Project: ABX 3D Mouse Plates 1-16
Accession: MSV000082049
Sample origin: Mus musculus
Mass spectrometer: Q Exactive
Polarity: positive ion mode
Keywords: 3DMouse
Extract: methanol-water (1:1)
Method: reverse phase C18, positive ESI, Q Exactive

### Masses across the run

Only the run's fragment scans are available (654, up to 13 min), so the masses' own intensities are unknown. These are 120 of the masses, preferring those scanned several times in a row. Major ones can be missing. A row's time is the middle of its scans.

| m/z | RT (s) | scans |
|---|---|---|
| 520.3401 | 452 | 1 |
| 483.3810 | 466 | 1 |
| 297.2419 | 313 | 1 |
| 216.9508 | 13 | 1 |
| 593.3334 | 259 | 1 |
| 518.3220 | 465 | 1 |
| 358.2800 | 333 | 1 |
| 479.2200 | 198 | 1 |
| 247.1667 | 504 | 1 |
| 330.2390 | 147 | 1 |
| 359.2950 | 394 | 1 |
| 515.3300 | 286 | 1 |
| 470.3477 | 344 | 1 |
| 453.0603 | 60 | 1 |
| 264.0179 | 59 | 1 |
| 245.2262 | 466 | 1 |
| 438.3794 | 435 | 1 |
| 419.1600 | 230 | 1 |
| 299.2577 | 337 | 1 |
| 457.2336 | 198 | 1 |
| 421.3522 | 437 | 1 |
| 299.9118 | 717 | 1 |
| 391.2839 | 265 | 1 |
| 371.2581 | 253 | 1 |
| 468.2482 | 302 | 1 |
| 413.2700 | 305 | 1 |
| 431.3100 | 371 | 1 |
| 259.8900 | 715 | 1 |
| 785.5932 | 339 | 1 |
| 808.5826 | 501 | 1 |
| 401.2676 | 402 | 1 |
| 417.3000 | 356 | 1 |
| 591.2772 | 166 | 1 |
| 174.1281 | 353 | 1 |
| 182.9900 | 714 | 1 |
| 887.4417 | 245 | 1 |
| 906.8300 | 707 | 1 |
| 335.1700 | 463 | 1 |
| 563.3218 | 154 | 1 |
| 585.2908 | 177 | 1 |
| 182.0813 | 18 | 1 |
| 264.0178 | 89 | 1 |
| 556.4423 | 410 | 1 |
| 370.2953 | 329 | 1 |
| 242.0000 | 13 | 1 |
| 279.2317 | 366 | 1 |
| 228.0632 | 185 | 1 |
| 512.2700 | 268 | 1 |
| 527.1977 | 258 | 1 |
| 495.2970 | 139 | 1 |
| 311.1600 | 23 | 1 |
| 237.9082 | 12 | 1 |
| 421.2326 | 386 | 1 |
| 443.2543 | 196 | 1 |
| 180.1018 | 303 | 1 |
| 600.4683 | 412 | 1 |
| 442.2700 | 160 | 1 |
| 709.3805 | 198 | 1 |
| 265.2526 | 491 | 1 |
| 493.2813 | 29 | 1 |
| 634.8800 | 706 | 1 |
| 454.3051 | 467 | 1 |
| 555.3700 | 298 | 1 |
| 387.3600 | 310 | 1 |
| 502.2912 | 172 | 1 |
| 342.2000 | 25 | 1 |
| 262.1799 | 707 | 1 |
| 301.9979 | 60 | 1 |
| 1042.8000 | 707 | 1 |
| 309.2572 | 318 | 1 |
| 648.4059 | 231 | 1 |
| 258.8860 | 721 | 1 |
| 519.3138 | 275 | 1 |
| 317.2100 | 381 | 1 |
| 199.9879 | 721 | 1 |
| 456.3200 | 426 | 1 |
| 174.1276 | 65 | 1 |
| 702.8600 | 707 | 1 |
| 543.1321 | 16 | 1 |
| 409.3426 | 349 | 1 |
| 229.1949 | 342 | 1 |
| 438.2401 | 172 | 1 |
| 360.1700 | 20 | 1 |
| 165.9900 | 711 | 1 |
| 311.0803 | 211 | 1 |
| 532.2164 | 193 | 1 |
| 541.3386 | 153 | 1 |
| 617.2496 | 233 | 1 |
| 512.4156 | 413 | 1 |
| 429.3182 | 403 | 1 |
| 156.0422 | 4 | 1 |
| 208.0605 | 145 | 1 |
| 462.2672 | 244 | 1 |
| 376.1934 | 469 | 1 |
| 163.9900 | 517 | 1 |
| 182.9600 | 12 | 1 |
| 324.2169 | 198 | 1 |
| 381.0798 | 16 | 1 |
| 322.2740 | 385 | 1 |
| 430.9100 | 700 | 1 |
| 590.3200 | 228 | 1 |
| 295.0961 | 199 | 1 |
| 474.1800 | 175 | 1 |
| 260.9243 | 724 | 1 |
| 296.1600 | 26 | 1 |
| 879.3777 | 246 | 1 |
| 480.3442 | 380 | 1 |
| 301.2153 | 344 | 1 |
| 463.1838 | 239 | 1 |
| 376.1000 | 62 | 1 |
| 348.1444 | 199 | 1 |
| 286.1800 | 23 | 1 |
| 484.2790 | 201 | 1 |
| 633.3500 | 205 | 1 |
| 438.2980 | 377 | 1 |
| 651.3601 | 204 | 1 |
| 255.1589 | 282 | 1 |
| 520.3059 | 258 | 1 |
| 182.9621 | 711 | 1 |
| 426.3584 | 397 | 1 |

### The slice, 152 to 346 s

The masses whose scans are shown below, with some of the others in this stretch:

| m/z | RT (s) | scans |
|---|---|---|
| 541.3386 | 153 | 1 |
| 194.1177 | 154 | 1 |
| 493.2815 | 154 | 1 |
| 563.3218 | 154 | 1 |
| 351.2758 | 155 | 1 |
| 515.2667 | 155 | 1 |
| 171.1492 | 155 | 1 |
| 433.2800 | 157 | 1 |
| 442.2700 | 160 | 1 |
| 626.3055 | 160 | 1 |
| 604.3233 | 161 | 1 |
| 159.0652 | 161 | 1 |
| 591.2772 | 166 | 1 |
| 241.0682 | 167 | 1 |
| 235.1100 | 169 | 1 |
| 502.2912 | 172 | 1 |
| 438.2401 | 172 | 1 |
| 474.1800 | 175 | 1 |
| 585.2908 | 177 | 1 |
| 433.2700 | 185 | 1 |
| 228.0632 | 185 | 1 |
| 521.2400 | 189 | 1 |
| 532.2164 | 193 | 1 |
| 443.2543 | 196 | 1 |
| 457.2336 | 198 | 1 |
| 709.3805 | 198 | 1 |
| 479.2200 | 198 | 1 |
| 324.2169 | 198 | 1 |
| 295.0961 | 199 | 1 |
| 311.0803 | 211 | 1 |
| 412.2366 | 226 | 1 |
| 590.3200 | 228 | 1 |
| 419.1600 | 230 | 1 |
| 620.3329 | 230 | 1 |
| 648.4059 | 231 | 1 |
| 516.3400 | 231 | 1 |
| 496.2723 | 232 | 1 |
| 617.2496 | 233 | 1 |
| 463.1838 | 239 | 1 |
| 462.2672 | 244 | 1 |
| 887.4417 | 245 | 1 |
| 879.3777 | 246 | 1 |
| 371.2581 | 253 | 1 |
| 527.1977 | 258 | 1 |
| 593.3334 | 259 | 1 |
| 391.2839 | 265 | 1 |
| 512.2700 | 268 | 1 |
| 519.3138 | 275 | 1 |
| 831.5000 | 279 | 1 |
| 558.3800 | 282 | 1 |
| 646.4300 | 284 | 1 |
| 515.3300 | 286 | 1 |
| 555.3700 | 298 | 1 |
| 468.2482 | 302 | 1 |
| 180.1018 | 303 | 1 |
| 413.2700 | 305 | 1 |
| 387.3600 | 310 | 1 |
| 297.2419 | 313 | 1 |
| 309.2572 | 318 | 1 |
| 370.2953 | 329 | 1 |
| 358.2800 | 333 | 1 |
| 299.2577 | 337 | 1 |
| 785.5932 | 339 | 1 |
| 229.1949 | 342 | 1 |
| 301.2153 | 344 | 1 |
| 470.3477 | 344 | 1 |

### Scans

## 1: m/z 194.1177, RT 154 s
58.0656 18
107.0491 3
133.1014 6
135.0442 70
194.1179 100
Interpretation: Tentatively (4-carboxyphenyl)methyl-trimethylazanium, C[N+](C)(C)Cc1ccc(C(=O)O)cc1 (C11H16NO2, [M]+).
Fragment ions:
- 58.0656: C3H8N+
- 107.0491: C7H7O+ (loss of C4H9NO)
- 133.1014: C10H13+ (loss of CH3NO2)
- 135.0442: C8H7O2+ (loss of C3H9N)
- 194.1179: C11H16NO2+ precursor
Candidates for C11H16NO2 [M]+, with the chance of each:
- (4-carboxyphenyl)methyl-trimethylazanium, C[N+](C)(C)Cc1ccc(C(=O)O)cc1 (58%)
- (3-carboxyphenyl)methyl-trimethylazanium, C[N+](C)(C)Cc1cccc(C(=O)O)c1 (6%)
- not listed (36%)

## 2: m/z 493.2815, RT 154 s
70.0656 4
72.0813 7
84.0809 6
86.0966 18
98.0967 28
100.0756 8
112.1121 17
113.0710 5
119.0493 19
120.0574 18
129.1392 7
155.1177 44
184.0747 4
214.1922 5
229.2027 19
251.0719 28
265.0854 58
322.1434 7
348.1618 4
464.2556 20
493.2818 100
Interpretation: Tentatively O=C1C2c3cc(ccc3OC2c2ccc(O)cc2)C2CC(O)=NCCCN1CCCCNCCCN2 or a related isomer (C28H36N4O4, [M+H]+). Likely class: 2-arylbenzofuran flavonoids.
Fragment ions:
- 70.0656: C4H8N+
- 72.0813: C4H10N+
- 84.0809: C5H10N+
- 86.0966: C5H12N+
- 98.0967: C6H12N+
- 100.0756: C5H10NO+
- 112.1121: C7H14N+
- 113.0710: C5H9N2O+
- 119.0493: C8H7O+
- 120.0574: C8H8O+•
- 129.1392: C7H17N2+
- 155.1177: C8H15N2O+
- 214.1922: C11H24N3O+
- 229.2027: C11H25N4O+
- 265.0854: C17H13O3+
- 322.1434: C20H20NO3+
- 464.2556: C27H34N3O4+ (loss of CH3N)
- 493.2818: C28H37N4O4+ precursor
Candidates for C28H36N4O4 [M+H]+, with the chance of each:
- O=C1C2c3cc(ccc3OC2c2ccc(O)cc2)C2CC(O)=NCCCN1CCCCNCCCN2 (35%)
- O=C1CC2NCCCNCCCCN(CCCN1)C(=O)C=Cc1ccc(O)c(c1)Oc1ccc2cc1 (12%)
- O=C1CC2NCCCNCCCCN(CCCN1)C(=O)C1c3c(cccc32)OC1c1ccc(O)cc1 (11%)
- O=C1CC2NCCCCNCCCN(CCCN1)C(=O)C1c3cc2ccc3OC1c1ccc(O)cc1 (6%)
- not listed (36%)

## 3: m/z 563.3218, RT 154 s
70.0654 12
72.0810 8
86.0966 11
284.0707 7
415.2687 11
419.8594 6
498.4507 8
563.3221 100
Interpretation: C30H44N4NaO5+; most likely C30H44N4O5 as [M+Na]+. No structure assigned. Another ion of the same compound would help confirm this.
Fragment ions:
- 70.0654: C4H8N+
- 72.0810: C4H10N+
- 86.0966: C5H12N+
- 284.0707: C19H10NO2+
- 415.2687: C21H36N4NaO3+
- 563.3221: C30H44N4NaO5+ precursor

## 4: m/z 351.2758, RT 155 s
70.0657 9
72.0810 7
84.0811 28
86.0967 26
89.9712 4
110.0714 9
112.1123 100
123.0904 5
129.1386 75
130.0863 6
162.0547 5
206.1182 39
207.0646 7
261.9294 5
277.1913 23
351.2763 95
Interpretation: C19H35N4O2+; most likely C19H34N4O2 as [M+H]+. No structure assigned. Likely class: Phenols.
Fragment ions:
- 70.0657: C4H8N+
- 72.0810: C4H10N+
- 84.0811: C5H10N+
- 86.0967: C5H12N+
- 110.0714: C5H8N3+
- 112.1123: C7H14N+
- 129.1386: C7H17N2+
- 130.0863: C6H12NO2+
- 162.0547: C9H8NO2+
- 206.1182: C12H16NO2+
- 277.1913: C16H25N2O2+ (loss of C3H10N2)
- 351.2763: C19H35N4O2+ precursor
Candidates for C19H34N4O2 [M+H]+, with the chance of each:
- NCCCNCCCCNCCCNC(=O)CCc1ccc(O)cc1 (45%)
- NCCCNCCCCNCCCNC(=O)CCc1ccccc1O (6%)
- NCCCNCCCCNCCCNC(=O)CCc1cccc(O)c1 (5%)
- not listed (44%)

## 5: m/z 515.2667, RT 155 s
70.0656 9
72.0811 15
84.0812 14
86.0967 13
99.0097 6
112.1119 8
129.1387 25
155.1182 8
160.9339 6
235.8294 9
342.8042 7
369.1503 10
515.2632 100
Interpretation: Low-mass fragments fit 155.1182 C8H15N2O+, 129.1387 C7H17N2+, 112.1119 C7H14N+, 86.0967 C5H12N+, 84.0812 C5H10N+, 72.0811 C4H10N+, 70.0656 C4H8N+.

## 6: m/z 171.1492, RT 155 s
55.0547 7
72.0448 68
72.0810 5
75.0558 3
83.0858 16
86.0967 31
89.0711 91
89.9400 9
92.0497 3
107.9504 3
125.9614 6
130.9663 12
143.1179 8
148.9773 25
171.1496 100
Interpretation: Tentatively 3-Cyclohexyl-1,1-dimethylurea, CN(C)C(=O)NC1CCCCC1 or a related isomer (C9H18N2O, [M+H]+).
Fragment ions:
- 55.0547: C4H7+
- 72.0448: C3H6NO+ (loss of C6H13N)
- 72.0810: C4H10N+ (loss of C5H9NO)
- 83.0858: C6H11+ (loss of C3H8N2O)
- 86.0967: C5H12N+ (loss of C4H7NO)
- 89.0711: C3H9N2O+ (loss of C6H10)
- 143.1179: C7H15N2O+ (loss of C2H4)
- 171.1496: C9H19N2O+ precursor
Candidates for C9H18N2O [M+H]+, with the chance of each:
- 3-Cyclohexyl-1,1-dimethylurea, CN(C)C(=O)NC1CCCCC1 (34%)
- not listed (66%)

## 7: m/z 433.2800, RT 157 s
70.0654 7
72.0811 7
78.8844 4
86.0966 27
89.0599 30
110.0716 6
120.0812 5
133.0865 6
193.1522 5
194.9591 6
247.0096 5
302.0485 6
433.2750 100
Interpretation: Low-mass fragments fit 133.0865 C6H13O3+, 120.0812 C8H10N+, 110.0716 C5H8N3+, 89.0599 C4H9O2+, 86.0966 C5H12N+, 72.0811 C4H10N+, 70.0654 C4H8N+.

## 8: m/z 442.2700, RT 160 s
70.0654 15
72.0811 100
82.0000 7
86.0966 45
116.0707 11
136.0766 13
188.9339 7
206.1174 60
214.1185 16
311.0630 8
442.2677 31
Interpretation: C25H36N3O4+; most likely C25H35N3O4 as [M+H]+. No structure assigned. Likely class: Phenols. This scan alone may not settle the call.
Fragment ions:
- 70.0654: C4H8N+
- 72.0811: C4H10N+
- 86.0966: C5H12N+
- 116.0707: C5H10NO2+
- 136.0766: C8H10NO+
- 206.1174: C12H16NO2+
- 214.1185: C9H16N3O3+
- 442.2677: C25H36N3O4+ precursor
Candidates for C25H35N3O4 [M+H]+, with the chance of each:
- NCCCCN(CCCNC(=O)CCc1ccc(O)cc1)C(=O)CCc1ccc(O)cc1 (in silico) (15%)
- O=C(CCc1ccc(O)cc1)NCCCCNCCCNC(=O)CCc1ccc(O)cc1 (in silico) (3%)
- not listed (82%)

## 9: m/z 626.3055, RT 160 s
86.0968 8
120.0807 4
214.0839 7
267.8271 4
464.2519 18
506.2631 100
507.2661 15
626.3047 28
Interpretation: Neutral losses: C6H10O5 to 464.2519. Low-mass fragments fit 86.0968 C5H12N+.

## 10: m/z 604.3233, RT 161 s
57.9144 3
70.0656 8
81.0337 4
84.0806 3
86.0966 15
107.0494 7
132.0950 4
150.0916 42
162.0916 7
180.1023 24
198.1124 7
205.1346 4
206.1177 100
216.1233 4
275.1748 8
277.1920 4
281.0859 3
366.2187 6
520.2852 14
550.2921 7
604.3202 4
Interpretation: Tentative composition C31H46N3O9+.
Fragment ions:
- 70.0656: C4H8N+
- 81.0337: C5H5O+
- 86.0966: C5H12N+
- 107.0494: C7H7O+
- 150.0916: C9H12NO+
- 162.0916: C10H12NO+
- 180.1023: C10H14NO2+
- 198.1124: C10H16NO3+
- 205.1346: C12H17N2O+
- 206.1177: C12H16NO2+
- 275.1748: C16H23N2O2+
- 277.1920: C16H25N2O2+
- 366.2187: C22H28N3O2+
- 550.2921: C31H40N3O6+ (loss of 3 H2O)
- 604.3202: C31H46N3O9+ precursor
Candidates for C31H45N3O9 [M+H]+, with the chance of each:
- O=C(CCc1ccc(O)cc1)NCCCN(CCCCNCC(=O)C(O)C(O)C(O)CO)C(=O)CCc1ccc(O)cc1 (in silico) (14%)
- not listed (86%)

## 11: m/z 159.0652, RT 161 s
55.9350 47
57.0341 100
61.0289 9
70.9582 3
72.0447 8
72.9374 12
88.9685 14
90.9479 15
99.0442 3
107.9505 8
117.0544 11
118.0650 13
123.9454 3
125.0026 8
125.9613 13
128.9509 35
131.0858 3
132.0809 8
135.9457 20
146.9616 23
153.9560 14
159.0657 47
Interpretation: Tentative composition C7H11O4+.

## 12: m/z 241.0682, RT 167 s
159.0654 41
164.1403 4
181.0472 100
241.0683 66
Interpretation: Likely triacetin, CC(=O)OCC(COC(C)=O)OC(C)=O or a close isomer (C9H14O6, [M+Na]+).
Fragment ions:
- 159.0654: C7H11O4+ (loss of C2H3NaO2)
- 181.0472: C7H10NaO4+ (loss of C2H4O2)
- 241.0683: C9H14NaO6+ precursor
Candidates for C9H14O6 [M+Na]+, with the chance of each:
- triacetin, CC(=O)OCC(COC(C)=O)OC(C)=O (44%)
- dimethyl 3-acetyloxypentanedioate, COC(=O)CC(CC(=O)OC)OC(C)=O (5%)
- not listed (51%)

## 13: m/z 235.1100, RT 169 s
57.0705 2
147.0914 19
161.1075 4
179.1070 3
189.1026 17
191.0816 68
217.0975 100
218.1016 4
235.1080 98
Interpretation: C12H15N2O3+; most likely C12H14N2O3 as [M+H]+. No structure assigned.
Fragment ions:
- 147.0914: C9H11N2+ (loss of C3H4O3)
- 189.1026: C11H13N2O+ (loss of CH2O2)
- 191.0816: C10H11N2O2+ (loss of C2H4O)
- 217.0975: C12H13N2O2+ (loss of H2O)
- 235.1080: C12H15N2O3+ precursor

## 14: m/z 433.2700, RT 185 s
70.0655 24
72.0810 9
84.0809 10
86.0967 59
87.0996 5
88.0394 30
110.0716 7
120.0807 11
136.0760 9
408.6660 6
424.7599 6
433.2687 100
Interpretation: Tentative formulas, best first: C24H37N2O5+ 0.77. If C24H37N2O5+: fragment formulas: 136.0760 C8H10NO+, 120.0807 C8H10N+, 88.0394 C3H6NO2+, 86.0967 C5H12N+, 84.0809 C5H10N+, 72.0810 C4H10N+, 70.0655 C4H8N+.

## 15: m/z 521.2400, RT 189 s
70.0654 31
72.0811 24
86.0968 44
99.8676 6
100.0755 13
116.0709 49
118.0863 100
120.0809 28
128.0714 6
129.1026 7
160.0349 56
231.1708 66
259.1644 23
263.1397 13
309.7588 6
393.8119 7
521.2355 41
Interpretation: Low-mass fragments fit 129.1026 C6H13N2O+, 128.0714 C6H10NO2+, 120.0809 C8H10N+, 118.0863 C5H12NO2+, 116.0709 C5H10NO2+, 86.0968 C5H12N+, 72.0811 C4H10N+, 70.0654 C4H8N+. Tentative formulas, best first: C28H33N4O6+ 0.10.

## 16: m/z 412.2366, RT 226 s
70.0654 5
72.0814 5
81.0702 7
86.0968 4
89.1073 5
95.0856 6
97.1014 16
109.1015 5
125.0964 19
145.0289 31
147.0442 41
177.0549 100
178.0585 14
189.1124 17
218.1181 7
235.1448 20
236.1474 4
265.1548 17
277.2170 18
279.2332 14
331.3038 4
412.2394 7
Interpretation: Low-mass fragments fit 125.0964 C8H13O+, 97.1014 C7H13+, 95.0856 C7H11+, 81.0702 C6H9+, 70.0654 C4H8N+.

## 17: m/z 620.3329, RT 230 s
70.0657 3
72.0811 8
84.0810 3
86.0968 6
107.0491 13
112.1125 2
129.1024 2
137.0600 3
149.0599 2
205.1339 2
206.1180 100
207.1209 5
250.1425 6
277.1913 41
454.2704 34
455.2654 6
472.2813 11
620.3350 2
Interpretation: Tentative composition C35H46N3O7+. This scan alone may not settle the call.
Fragment ions:
- 72.0811: C4H10N+
- 86.0968: C5H12N+
- 107.0491: C7H7O+
- 206.1180: C12H16NO2+
- 277.1913: C16H25N2O2+
- 454.2704: C26H36N3O4+
- 472.2813: C26H38N3O5+
- 620.3350: C35H46N3O7+ precursor

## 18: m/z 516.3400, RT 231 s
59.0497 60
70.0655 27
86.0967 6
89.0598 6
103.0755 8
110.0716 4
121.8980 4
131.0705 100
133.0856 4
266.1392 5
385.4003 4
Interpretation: Low-mass fragments fit 131.0705 C6H11O3+, 103.0755 C5H11O2+, 89.0598 C4H9O2+, 86.0967 C5H12N+, 70.0655 C4H8N+, 59.0497 C3H7O+.

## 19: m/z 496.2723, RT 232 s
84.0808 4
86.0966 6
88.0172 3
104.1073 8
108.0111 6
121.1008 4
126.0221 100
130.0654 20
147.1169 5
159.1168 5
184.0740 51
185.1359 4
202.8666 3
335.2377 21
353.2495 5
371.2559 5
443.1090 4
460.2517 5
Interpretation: Tentative formulas, best first: C26H42NO6S+ 0.83. If C26H42NO6S+: fragments: 460.2517 C26H38NO4S+, 353.2495 C24H33O2+, 335.2377 C24H31O+, 185.1359 C11H21S+, 159.1168 C12H15+, 147.1169 C11H15+, 130.0654 C9H8N+, 126.0221 C2H8NO3S+, 121.1008 C9H13+, 108.0111 C2H6NO2S+, 104.1073 C5H14NO+, 86.0966 C5H12N+, 84.0808 C5H10N+. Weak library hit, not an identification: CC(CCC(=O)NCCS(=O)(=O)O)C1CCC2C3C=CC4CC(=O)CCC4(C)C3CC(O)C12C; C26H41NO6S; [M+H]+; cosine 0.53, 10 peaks.

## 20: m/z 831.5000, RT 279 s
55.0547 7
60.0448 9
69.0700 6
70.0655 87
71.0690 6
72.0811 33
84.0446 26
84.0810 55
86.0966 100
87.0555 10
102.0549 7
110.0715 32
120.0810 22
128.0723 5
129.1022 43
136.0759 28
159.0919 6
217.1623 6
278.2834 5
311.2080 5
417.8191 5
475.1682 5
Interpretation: Low-mass fragments fit 159.0919 C10H11N2+, 136.0759 C8H10NO+, 120.0810 C8H10N+, 110.0715 C5H8N3+, 102.0549 C4H8NO2+, 87.0555 C3H7N2O+, 86.0966 C5H12N+, 84.0810 C5H10N+, 84.0446 C4H6NO+, 72.0811 C4H10N+, 70.0655 C4H8N+, 69.0700 C5H9+, 60.0448 C2H6NO+, 55.0547 C4H7+.

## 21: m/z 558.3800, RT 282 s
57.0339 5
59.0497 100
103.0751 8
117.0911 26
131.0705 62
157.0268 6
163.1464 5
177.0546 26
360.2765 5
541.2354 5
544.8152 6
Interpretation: Tentative formulas, best first: C33H52NO6+ 0.55. If C33H52NO6+: fragment formulas: 360.2765 C19H38NO5+, 177.0546 C10H9O3+, 131.0705 C6H11O3+, 117.0911 C6H13O2+, 103.0751 C5H11O2+, 59.0497 C3H7O+, 57.0339 C3H5O+.

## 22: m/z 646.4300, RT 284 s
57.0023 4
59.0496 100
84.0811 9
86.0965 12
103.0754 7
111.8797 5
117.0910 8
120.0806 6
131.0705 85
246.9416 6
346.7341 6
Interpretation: Tentative formulas, best first: C37H60NO8+ 0.55. If C37H60NO8+: fragment formulas: 131.0705 C6H11O3+, 120.0806 C8H10N+, 117.0910 C6H13O2+, 103.0754 C5H11O2+, 86.0965 C5H12N+, 84.0811 C5H10N+, 59.0496 C3H7O+.

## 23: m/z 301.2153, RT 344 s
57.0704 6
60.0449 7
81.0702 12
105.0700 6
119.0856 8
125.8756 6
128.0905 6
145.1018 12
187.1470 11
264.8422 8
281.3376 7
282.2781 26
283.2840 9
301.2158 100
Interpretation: Composition C20H29O2+; not identified further. This scan alone may not settle the call.

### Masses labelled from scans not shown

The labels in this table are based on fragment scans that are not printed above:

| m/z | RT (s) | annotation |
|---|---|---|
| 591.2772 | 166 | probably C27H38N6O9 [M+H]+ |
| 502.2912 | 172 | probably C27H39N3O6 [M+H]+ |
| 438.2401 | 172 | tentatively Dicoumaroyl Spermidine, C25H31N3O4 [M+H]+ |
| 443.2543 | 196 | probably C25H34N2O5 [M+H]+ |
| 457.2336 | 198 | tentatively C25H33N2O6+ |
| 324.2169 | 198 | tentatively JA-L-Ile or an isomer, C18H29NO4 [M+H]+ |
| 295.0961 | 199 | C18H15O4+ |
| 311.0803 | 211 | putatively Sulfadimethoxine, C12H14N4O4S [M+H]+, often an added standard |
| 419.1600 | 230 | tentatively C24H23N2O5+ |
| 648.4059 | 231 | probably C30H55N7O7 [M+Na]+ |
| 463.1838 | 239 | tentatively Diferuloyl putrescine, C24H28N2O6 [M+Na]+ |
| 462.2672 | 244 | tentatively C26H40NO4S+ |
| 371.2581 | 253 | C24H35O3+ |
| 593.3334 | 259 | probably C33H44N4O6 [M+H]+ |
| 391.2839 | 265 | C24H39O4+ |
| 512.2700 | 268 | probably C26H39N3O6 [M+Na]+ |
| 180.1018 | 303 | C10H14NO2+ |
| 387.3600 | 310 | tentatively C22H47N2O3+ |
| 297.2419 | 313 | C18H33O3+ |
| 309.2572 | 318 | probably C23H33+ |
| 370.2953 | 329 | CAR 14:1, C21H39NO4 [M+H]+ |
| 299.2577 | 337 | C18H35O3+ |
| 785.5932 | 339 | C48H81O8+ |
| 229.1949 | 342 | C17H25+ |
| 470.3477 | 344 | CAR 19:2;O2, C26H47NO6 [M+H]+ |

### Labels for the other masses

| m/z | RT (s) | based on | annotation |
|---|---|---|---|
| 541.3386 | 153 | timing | probably [M+H]+ of the molecule that gives 563.3218 (C30H44N4O5) |
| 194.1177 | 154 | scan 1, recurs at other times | tentatively (4-carboxyphenyl)methyl-trimethylazanium, C11H16NO2 [M]+, usually a lab contaminant (perhaps background, or a peak's tail) |
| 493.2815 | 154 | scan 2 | tentatively O=C1C2c3cc(ccc3OC2c2ccc(O)cc2)C2CC(O)=NCCCN1CCCCNCCCN2 or an isomer, C28H36N4O4 [M+H]+ |
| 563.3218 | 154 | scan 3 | probably C30H44N4O5 [M+Na]+ |
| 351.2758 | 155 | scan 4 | probably C19H34N4O2 [M+H]+ |
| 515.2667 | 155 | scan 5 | unlabelled |
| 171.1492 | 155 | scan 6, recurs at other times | tentatively 3-Cyclohexyl-1,1-dimethylurea or an isomer, C9H18N2O [M+H]+ (perhaps background, or a peak's tail) |
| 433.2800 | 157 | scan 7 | unlabelled |
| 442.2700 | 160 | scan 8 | probably C25H35N3O4 [M+H]+ |
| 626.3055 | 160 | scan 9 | unlabelled |
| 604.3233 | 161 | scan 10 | tentatively C31H46N3O9+ |
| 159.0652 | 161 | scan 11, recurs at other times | tentatively C7H11O4+ (perhaps background, or a peak's tail) |
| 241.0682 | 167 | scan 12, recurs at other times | likely triacetin or an isomer, C9H14O6 [M+Na]+ (perhaps background, or a peak's tail) |
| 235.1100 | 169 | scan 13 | probably C12H14N2O3 [M+H]+ |
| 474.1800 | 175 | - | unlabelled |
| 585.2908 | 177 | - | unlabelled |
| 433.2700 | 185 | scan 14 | unlabelled |
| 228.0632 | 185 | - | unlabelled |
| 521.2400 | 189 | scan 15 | unlabelled |
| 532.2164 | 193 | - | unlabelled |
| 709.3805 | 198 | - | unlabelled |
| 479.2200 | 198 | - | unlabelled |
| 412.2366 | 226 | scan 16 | unlabelled |
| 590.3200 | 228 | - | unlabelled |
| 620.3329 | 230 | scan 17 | tentatively C35H46N3O7+ |
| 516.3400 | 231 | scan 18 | unlabelled |
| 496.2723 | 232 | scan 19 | unlabelled |
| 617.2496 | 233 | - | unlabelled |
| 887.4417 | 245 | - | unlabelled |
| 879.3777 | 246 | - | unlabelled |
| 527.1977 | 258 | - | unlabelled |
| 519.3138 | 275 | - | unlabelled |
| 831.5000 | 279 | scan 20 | unlabelled |
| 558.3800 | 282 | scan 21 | unlabelled |
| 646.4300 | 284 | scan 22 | unlabelled |
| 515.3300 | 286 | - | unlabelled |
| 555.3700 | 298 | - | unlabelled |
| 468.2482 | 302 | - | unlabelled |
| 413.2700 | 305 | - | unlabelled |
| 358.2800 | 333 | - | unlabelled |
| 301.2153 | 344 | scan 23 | probably C20H29O2+ |

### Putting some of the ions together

- At 154 s, 2 masses probably come from one molecule, C30H44N4O5: 563.3218 [M+Na]+ and 541.3386 [M+H]+.